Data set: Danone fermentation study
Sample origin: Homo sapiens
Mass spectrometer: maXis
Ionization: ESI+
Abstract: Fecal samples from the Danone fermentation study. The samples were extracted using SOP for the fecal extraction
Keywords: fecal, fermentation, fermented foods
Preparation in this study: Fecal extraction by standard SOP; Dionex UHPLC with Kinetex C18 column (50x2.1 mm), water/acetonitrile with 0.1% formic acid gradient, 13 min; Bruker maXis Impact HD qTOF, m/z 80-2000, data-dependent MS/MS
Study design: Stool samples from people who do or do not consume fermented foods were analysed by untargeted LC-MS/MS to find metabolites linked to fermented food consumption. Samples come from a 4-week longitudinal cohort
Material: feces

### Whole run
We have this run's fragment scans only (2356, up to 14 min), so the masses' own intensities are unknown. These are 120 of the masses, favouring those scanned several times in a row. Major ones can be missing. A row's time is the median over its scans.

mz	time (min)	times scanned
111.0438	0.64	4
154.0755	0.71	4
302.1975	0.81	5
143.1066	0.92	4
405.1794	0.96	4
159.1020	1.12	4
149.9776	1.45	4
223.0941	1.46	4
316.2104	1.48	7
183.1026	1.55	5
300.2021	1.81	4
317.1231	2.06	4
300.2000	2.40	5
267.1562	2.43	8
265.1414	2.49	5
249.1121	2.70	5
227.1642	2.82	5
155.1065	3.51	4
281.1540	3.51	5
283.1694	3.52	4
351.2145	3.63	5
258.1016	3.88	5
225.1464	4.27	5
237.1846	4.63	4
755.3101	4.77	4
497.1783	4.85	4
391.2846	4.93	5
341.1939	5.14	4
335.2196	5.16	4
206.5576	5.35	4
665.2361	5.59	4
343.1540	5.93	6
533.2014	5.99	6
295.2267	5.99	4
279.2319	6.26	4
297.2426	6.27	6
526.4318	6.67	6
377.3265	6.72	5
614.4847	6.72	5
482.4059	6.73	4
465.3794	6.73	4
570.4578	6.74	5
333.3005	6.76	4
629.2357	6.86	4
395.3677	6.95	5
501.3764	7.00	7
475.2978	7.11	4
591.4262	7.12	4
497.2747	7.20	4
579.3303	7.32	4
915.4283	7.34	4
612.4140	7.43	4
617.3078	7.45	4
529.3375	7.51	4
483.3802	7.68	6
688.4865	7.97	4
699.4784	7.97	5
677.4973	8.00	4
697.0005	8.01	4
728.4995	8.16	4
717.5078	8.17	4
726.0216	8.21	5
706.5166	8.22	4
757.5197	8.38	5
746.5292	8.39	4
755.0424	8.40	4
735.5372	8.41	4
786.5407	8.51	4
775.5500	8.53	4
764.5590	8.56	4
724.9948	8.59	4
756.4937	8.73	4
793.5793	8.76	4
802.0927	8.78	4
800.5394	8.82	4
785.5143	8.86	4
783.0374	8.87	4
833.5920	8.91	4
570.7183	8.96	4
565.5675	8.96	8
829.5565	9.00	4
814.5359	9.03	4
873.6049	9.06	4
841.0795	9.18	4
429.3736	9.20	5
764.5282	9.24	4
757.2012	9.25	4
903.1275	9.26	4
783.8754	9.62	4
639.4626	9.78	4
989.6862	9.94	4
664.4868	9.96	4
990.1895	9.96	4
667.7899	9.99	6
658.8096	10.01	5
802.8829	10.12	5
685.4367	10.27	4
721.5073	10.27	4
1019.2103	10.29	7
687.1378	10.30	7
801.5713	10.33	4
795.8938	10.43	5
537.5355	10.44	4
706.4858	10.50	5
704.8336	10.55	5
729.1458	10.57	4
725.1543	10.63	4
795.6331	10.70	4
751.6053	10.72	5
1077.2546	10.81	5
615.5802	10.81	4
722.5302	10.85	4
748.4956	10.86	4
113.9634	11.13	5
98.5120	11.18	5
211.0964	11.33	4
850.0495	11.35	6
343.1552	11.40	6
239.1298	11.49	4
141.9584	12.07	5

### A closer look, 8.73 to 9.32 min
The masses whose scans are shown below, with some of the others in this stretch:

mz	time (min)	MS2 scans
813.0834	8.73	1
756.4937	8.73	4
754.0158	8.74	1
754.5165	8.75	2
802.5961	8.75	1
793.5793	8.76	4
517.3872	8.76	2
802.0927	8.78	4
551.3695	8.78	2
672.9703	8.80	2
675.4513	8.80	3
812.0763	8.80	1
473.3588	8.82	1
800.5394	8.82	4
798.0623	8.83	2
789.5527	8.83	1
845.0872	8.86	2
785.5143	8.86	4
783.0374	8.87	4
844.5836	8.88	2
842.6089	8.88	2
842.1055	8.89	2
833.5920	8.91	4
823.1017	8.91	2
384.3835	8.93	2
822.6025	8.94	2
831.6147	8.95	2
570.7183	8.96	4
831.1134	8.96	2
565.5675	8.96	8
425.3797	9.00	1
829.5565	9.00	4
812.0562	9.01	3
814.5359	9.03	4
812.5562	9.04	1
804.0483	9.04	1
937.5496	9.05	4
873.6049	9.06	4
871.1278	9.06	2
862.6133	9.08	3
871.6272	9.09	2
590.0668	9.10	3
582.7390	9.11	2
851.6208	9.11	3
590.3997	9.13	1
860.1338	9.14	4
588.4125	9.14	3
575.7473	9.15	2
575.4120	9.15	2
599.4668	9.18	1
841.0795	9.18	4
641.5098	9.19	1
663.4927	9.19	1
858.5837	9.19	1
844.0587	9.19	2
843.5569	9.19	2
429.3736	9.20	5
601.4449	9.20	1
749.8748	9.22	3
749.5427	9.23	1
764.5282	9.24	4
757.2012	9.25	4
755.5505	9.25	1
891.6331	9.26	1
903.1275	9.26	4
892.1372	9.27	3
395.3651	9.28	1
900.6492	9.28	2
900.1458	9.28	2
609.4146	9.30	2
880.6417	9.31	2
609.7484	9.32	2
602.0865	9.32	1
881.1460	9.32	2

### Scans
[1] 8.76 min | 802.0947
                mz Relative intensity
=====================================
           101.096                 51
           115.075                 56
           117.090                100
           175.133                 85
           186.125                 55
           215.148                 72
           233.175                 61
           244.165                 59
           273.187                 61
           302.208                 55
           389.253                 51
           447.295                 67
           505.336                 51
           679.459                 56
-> Low-mass fragments fit 101.096 C6H13O+. Formula: undetermined. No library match.

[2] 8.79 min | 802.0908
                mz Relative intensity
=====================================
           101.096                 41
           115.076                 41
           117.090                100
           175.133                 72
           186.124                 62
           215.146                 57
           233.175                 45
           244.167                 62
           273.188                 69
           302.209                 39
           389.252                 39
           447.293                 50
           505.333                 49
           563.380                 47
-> Low-mass fragments fit 115.076 C6H11O2+. Formula: undetermined. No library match.

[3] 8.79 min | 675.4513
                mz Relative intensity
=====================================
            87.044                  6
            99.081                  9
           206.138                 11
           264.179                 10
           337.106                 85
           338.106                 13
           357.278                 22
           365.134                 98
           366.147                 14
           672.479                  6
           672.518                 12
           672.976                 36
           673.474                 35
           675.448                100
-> Low-mass fragments fit 99.081 C6H11O+, 87.044 C4H7O2+. Formula: undetermined. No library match.

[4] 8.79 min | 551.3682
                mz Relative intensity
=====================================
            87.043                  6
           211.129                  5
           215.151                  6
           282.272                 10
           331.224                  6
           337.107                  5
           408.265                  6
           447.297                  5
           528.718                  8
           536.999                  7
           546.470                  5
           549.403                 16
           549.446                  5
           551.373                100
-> Low-mass fragments fit 87.043 C4H7O2+. Formula: undetermined. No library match.

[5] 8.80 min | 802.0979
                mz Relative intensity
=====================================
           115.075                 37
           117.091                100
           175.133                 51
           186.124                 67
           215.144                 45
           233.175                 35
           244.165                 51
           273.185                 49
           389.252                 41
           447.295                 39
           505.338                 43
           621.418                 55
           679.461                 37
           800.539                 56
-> Formula: undetermined. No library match.

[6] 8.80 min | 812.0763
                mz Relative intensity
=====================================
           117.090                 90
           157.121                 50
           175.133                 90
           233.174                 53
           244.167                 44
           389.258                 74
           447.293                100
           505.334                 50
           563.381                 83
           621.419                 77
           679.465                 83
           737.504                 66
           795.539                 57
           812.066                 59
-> Formula: undetermined. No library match.

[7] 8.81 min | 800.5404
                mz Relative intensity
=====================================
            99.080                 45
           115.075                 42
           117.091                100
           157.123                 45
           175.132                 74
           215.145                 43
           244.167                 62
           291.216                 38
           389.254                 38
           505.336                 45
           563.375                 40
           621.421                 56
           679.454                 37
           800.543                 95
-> Tentative composition C43H79NO10P+. This scan alone may not settle the call. (p = 0.72).
Peak formulas, by exact mass: 99.080: C6H11O+; 115.075: C6H11O2+; 117.091: C6H13O2+; 157.123: C9H17O2+; 175.132: C9H19O3+; 291.216: C15H31O5+; 389.254: C20H37O7+; 563.375: C32H54NO5P+•; 679.454: C35H68O10P+ (C8H11N lost); 800.543: C43H79NO10P+ precursor

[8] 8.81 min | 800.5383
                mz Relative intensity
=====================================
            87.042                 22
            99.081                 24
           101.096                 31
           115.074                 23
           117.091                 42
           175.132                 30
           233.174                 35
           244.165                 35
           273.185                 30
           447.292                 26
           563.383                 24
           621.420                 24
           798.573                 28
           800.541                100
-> Tentative composition C43H79NO10P+. This scan alone may not settle the call. (p = 0.70).
Peak formulas, by exact mass: 99.081: C6H11O+; 101.096: C6H13O+; 115.074: C6H11O2+; 117.091: C6H13O2+; 175.132: C9H19O3+; 233.174: C12H25O4+; 273.185: C18H25O2+; 447.292: C26H42NO3P+•; 563.383: C33H56O5P+; 800.541: C43H79NO10P+ precursor

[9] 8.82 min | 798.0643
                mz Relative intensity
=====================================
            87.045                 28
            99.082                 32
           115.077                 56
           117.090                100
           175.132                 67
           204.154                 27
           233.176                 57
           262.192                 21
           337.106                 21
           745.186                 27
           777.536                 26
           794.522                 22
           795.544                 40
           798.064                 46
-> Low-mass fragments fit 87.045 C4H7O2+. Formula: undetermined. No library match.

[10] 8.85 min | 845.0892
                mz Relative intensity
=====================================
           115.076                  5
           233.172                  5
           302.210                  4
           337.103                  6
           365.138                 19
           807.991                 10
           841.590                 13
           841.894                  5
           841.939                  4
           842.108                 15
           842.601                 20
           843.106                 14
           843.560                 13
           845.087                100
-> Low-mass fragments fit 115.076 C6H11O2+. Formula: undetermined. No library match.

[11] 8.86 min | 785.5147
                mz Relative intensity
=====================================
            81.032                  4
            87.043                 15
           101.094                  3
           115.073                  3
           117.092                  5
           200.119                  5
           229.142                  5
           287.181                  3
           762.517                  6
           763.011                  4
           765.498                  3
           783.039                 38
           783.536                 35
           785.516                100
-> Low-mass fragments fit 117.092 C6H13O2+, 87.043 C4H7O2+. Formula: undetermined. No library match.

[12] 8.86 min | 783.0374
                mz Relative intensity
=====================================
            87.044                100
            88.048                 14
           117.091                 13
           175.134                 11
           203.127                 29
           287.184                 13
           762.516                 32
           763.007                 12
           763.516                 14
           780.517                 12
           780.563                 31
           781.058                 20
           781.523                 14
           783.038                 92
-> Low-mass fragments fit 87.044 C4H7O2+. Formula: undetermined. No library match.

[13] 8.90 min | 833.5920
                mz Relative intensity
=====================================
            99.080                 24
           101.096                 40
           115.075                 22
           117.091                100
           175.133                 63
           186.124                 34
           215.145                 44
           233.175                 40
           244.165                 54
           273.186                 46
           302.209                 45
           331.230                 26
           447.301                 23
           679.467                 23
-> Formula: undetermined. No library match.

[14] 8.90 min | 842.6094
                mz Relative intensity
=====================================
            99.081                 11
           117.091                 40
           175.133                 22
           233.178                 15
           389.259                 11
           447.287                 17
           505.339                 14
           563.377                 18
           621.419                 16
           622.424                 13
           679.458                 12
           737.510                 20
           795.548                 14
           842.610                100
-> Low-mass fragments fit 99.081 C6H11O+. Formula: undetermined. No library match.

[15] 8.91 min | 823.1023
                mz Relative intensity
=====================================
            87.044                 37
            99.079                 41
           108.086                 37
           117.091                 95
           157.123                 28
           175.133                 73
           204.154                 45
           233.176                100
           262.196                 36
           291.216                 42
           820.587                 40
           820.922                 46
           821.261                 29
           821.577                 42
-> Low-mass fragments fit 117.091 C6H13O2+, 87.044 C4H7O2+. Formula: undetermined. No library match.

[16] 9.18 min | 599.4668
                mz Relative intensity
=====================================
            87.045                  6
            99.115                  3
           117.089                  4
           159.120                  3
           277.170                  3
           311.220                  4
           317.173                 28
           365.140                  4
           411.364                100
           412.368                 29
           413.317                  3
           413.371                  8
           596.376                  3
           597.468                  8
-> Tentative composition C38H63O5+. This scan alone may not settle the call. (p = 0.71).
Peak formulas, by exact mass: 411.364: C29H47O+ (C9H16O4 lost)

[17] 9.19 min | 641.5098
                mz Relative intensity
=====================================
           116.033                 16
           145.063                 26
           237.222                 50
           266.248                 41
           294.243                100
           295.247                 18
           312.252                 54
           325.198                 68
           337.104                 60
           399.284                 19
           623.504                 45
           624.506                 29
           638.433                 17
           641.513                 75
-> C36H69N2O7+; most likely C36H68N2O7 as [M+H]+. No structure assigned. (p = 0.78). Class: Carboxylic acids and derivatives.
Peak formulas, by exact mass: 116.033: C4H6NO3+; 237.222: C16H29O+; 266.248: C17H32NO+; 294.243: C18H32NO2+; 312.252: C18H34NO3+; 325.198: C13H29N2O7+; 399.284: C21H39N2O5+; 624.506: C36H68N2O6+•; 641.513: C36H69N2O7+ precursor
Chance of each structure for C36H68N2O7 [M+H]+: CC(C)CCCCCCCCCCCC(=O)OC(CCCCCCCCCCC(C)C)CC(=O)NCC(=O)NC(CO)C(=O)O 38%; Topostin D (D640), CCCCCCCCCCCCCC(CC(=O)NCC(=O)NC(CO)C(=O)O)OC(=O)CCCCCCCCCCCC(C)C 20%; NAGlySer 15:0/16:0, CCCCCCCCCCCCCCC(=O)OC(CCCCCCCC)CCCCCCC(=O)NCC(=O)NC(CO)C(=O)O 11%; not listed 31%

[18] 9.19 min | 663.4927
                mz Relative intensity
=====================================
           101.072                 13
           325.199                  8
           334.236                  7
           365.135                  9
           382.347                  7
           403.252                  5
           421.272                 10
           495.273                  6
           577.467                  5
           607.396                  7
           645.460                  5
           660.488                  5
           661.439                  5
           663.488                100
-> Elutes with scan 17, and together they fit one molecule, C36H68N2O7, as [M+H]+ there and [M+Na]+ here. That would make the ion C36H68N2NaO7+.

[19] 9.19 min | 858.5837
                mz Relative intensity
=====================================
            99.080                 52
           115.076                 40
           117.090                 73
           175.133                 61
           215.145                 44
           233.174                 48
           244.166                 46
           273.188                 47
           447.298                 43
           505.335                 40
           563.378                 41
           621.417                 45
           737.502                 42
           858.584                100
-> Low-mass fragments fit 115.076 C6H11O2+. Formula: undetermined. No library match.

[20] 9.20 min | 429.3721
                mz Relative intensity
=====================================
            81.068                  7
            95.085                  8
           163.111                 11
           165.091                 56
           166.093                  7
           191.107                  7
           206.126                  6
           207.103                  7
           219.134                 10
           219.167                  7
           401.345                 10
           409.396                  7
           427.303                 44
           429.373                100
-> Composition C29H49O2+; not identified further.

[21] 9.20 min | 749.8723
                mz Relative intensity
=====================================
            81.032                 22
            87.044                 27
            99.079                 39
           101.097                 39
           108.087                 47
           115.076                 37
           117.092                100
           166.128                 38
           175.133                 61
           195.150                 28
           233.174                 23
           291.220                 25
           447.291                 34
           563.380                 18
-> Low-mass fragments fit 117.092 C6H13O2+, 115.076 C6H11O2+, 101.097 C6H13O+, 87.044 C4H7O2+. Formula: undetermined. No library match.

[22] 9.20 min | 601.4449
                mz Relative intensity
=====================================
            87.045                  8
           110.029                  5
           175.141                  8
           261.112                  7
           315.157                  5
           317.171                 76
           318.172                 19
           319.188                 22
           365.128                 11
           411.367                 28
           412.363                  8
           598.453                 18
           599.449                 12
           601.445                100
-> Tentative composition C37H61O6+. This scan alone may not settle the call.

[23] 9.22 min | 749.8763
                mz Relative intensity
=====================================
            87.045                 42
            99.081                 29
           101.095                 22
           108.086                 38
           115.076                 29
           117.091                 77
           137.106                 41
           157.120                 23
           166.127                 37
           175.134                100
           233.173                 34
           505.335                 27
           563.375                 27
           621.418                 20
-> Low-mass fragments fit 117.091 C6H13O2+, 99.081 C6H11O+, 87.045 C4H7O2+. Formula: undetermined. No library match.

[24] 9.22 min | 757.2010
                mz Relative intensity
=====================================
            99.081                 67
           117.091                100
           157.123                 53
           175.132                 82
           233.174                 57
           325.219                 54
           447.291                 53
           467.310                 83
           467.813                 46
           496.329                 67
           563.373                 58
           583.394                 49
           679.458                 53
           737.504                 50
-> Low-mass fragments fit 99.081 C6H11O+. Formula: undetermined. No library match.

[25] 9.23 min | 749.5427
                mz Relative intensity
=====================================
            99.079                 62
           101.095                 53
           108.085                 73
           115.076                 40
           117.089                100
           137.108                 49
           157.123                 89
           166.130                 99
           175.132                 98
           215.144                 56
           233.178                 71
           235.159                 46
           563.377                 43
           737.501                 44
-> Low-mass fragments fit 157.123 C9H17O2+, 137.108 C8H13N2+, 115.076 C6H11O2+. Formula: undetermined. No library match.

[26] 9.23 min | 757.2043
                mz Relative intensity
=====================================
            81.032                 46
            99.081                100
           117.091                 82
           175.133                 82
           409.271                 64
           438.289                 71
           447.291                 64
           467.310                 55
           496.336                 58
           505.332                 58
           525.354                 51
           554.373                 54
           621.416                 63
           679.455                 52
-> Low-mass fragments fit 117.091 C6H13O2+, 99.081 C6H11O+. Formula: undetermined. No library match.

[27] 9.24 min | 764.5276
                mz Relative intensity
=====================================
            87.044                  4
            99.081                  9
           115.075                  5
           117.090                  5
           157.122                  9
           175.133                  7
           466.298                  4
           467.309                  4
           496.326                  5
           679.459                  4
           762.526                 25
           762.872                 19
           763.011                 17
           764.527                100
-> Low-mass fragments fit 99.081 C6H11O+, 87.044 C4H7O2+. Formula: undetermined. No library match.

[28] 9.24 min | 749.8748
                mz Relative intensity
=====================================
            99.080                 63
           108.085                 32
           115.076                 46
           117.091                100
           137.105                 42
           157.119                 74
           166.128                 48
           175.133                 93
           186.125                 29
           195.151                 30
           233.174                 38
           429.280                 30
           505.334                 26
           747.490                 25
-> Low-mass fragments fit 115.076 C6H11O2+. Formula: undetermined. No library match.

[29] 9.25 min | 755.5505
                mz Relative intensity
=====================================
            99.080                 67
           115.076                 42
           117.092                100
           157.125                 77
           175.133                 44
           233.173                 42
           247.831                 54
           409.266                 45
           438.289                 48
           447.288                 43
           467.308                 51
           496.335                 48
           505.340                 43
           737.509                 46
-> Low-mass fragments fit 117.092 C6H13O2+, 115.076 C6H11O2+. Formula: undetermined. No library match.

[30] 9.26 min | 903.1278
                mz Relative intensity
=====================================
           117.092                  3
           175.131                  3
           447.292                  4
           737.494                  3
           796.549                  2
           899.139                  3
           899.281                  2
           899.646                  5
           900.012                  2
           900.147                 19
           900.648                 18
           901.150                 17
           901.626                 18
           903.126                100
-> Low-mass fragments fit 117.092 C6H13O2+. Formula: undetermined. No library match.

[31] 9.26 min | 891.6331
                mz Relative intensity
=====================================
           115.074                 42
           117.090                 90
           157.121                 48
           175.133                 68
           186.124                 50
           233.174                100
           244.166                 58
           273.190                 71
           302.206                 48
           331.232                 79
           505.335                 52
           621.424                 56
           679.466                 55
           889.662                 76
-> Formula: undetermined. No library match.

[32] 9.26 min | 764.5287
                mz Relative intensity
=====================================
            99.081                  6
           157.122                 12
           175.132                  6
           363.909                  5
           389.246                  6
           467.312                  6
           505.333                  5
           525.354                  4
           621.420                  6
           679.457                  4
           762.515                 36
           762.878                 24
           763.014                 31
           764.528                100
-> Low-mass fragments fit 99.081 C6H11O+. Formula: undetermined. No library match.

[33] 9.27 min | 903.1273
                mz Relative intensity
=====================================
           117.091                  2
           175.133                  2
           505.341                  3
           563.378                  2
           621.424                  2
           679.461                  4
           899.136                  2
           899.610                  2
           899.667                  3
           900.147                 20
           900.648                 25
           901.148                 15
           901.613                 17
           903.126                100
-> Low-mass fragments fit 117.091 C6H13O2+. Formula: undetermined. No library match.

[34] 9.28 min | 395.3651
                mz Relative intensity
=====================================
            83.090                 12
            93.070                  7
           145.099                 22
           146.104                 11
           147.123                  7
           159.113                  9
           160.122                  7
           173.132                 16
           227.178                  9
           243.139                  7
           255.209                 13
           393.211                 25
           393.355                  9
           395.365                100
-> Tentative composition C29H47+. This scan alone may not settle the call.

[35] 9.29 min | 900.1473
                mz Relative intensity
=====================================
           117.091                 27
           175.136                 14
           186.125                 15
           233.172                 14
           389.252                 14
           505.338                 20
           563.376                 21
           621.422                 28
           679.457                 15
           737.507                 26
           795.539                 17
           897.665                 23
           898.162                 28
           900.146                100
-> Formula: undetermined. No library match.

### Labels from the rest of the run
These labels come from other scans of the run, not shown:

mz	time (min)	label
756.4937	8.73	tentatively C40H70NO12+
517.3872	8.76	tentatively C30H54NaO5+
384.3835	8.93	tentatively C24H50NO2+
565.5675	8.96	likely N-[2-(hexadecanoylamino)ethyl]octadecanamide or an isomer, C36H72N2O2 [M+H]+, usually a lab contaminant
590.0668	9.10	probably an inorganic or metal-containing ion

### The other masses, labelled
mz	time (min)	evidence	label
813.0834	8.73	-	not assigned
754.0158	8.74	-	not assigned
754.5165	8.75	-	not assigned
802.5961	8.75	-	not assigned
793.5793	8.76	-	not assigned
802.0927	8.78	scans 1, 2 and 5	not assigned
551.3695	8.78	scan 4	not assigned
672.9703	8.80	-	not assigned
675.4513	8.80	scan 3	not assigned
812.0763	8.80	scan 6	not assigned
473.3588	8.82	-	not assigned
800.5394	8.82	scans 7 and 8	tentatively C43H79NO10P+
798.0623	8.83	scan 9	not assigned
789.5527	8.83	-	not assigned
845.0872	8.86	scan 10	not assigned
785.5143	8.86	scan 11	not assigned
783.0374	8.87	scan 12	not assigned
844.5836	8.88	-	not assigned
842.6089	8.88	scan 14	not assigned
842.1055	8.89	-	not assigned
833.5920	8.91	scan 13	not assigned
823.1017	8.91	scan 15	not assigned
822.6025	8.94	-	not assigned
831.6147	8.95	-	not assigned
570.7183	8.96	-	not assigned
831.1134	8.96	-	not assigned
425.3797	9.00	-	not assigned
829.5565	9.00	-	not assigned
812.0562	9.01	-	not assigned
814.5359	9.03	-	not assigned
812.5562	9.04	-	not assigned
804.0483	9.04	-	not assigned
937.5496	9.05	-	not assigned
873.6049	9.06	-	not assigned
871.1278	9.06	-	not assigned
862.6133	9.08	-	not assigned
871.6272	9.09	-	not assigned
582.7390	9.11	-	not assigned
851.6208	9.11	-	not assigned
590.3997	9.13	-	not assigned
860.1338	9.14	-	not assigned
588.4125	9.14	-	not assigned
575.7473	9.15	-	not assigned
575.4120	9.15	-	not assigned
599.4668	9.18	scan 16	tentatively C38H63O5+
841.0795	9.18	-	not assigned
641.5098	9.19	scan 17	probably C36H68N2O7 [M+H]+
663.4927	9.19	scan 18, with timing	probably [M+Na]+ of the molecule that gives 641.5098 (C36H68N2O7)
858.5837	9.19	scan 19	not assigned
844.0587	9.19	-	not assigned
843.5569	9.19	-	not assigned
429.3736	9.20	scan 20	probably C29H49O2+
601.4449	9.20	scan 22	tentatively C37H61O6+
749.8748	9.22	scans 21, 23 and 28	not assigned
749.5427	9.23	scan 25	not assigned
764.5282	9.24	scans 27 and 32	not assigned
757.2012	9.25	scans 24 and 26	not assigned
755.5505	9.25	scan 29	not assigned
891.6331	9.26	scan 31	not assigned
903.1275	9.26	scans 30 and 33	not assigned
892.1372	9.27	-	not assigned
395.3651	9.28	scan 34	tentatively C29H47+
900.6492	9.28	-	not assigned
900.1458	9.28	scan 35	not assigned
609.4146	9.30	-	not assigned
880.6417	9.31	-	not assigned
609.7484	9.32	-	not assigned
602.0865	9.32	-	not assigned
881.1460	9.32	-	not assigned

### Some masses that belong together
- At 9.19 min, 2 masses probably come from one molecule, C36H68N2O7: 641.5098 [M+H]+ and 663.4927 [M+Na]+.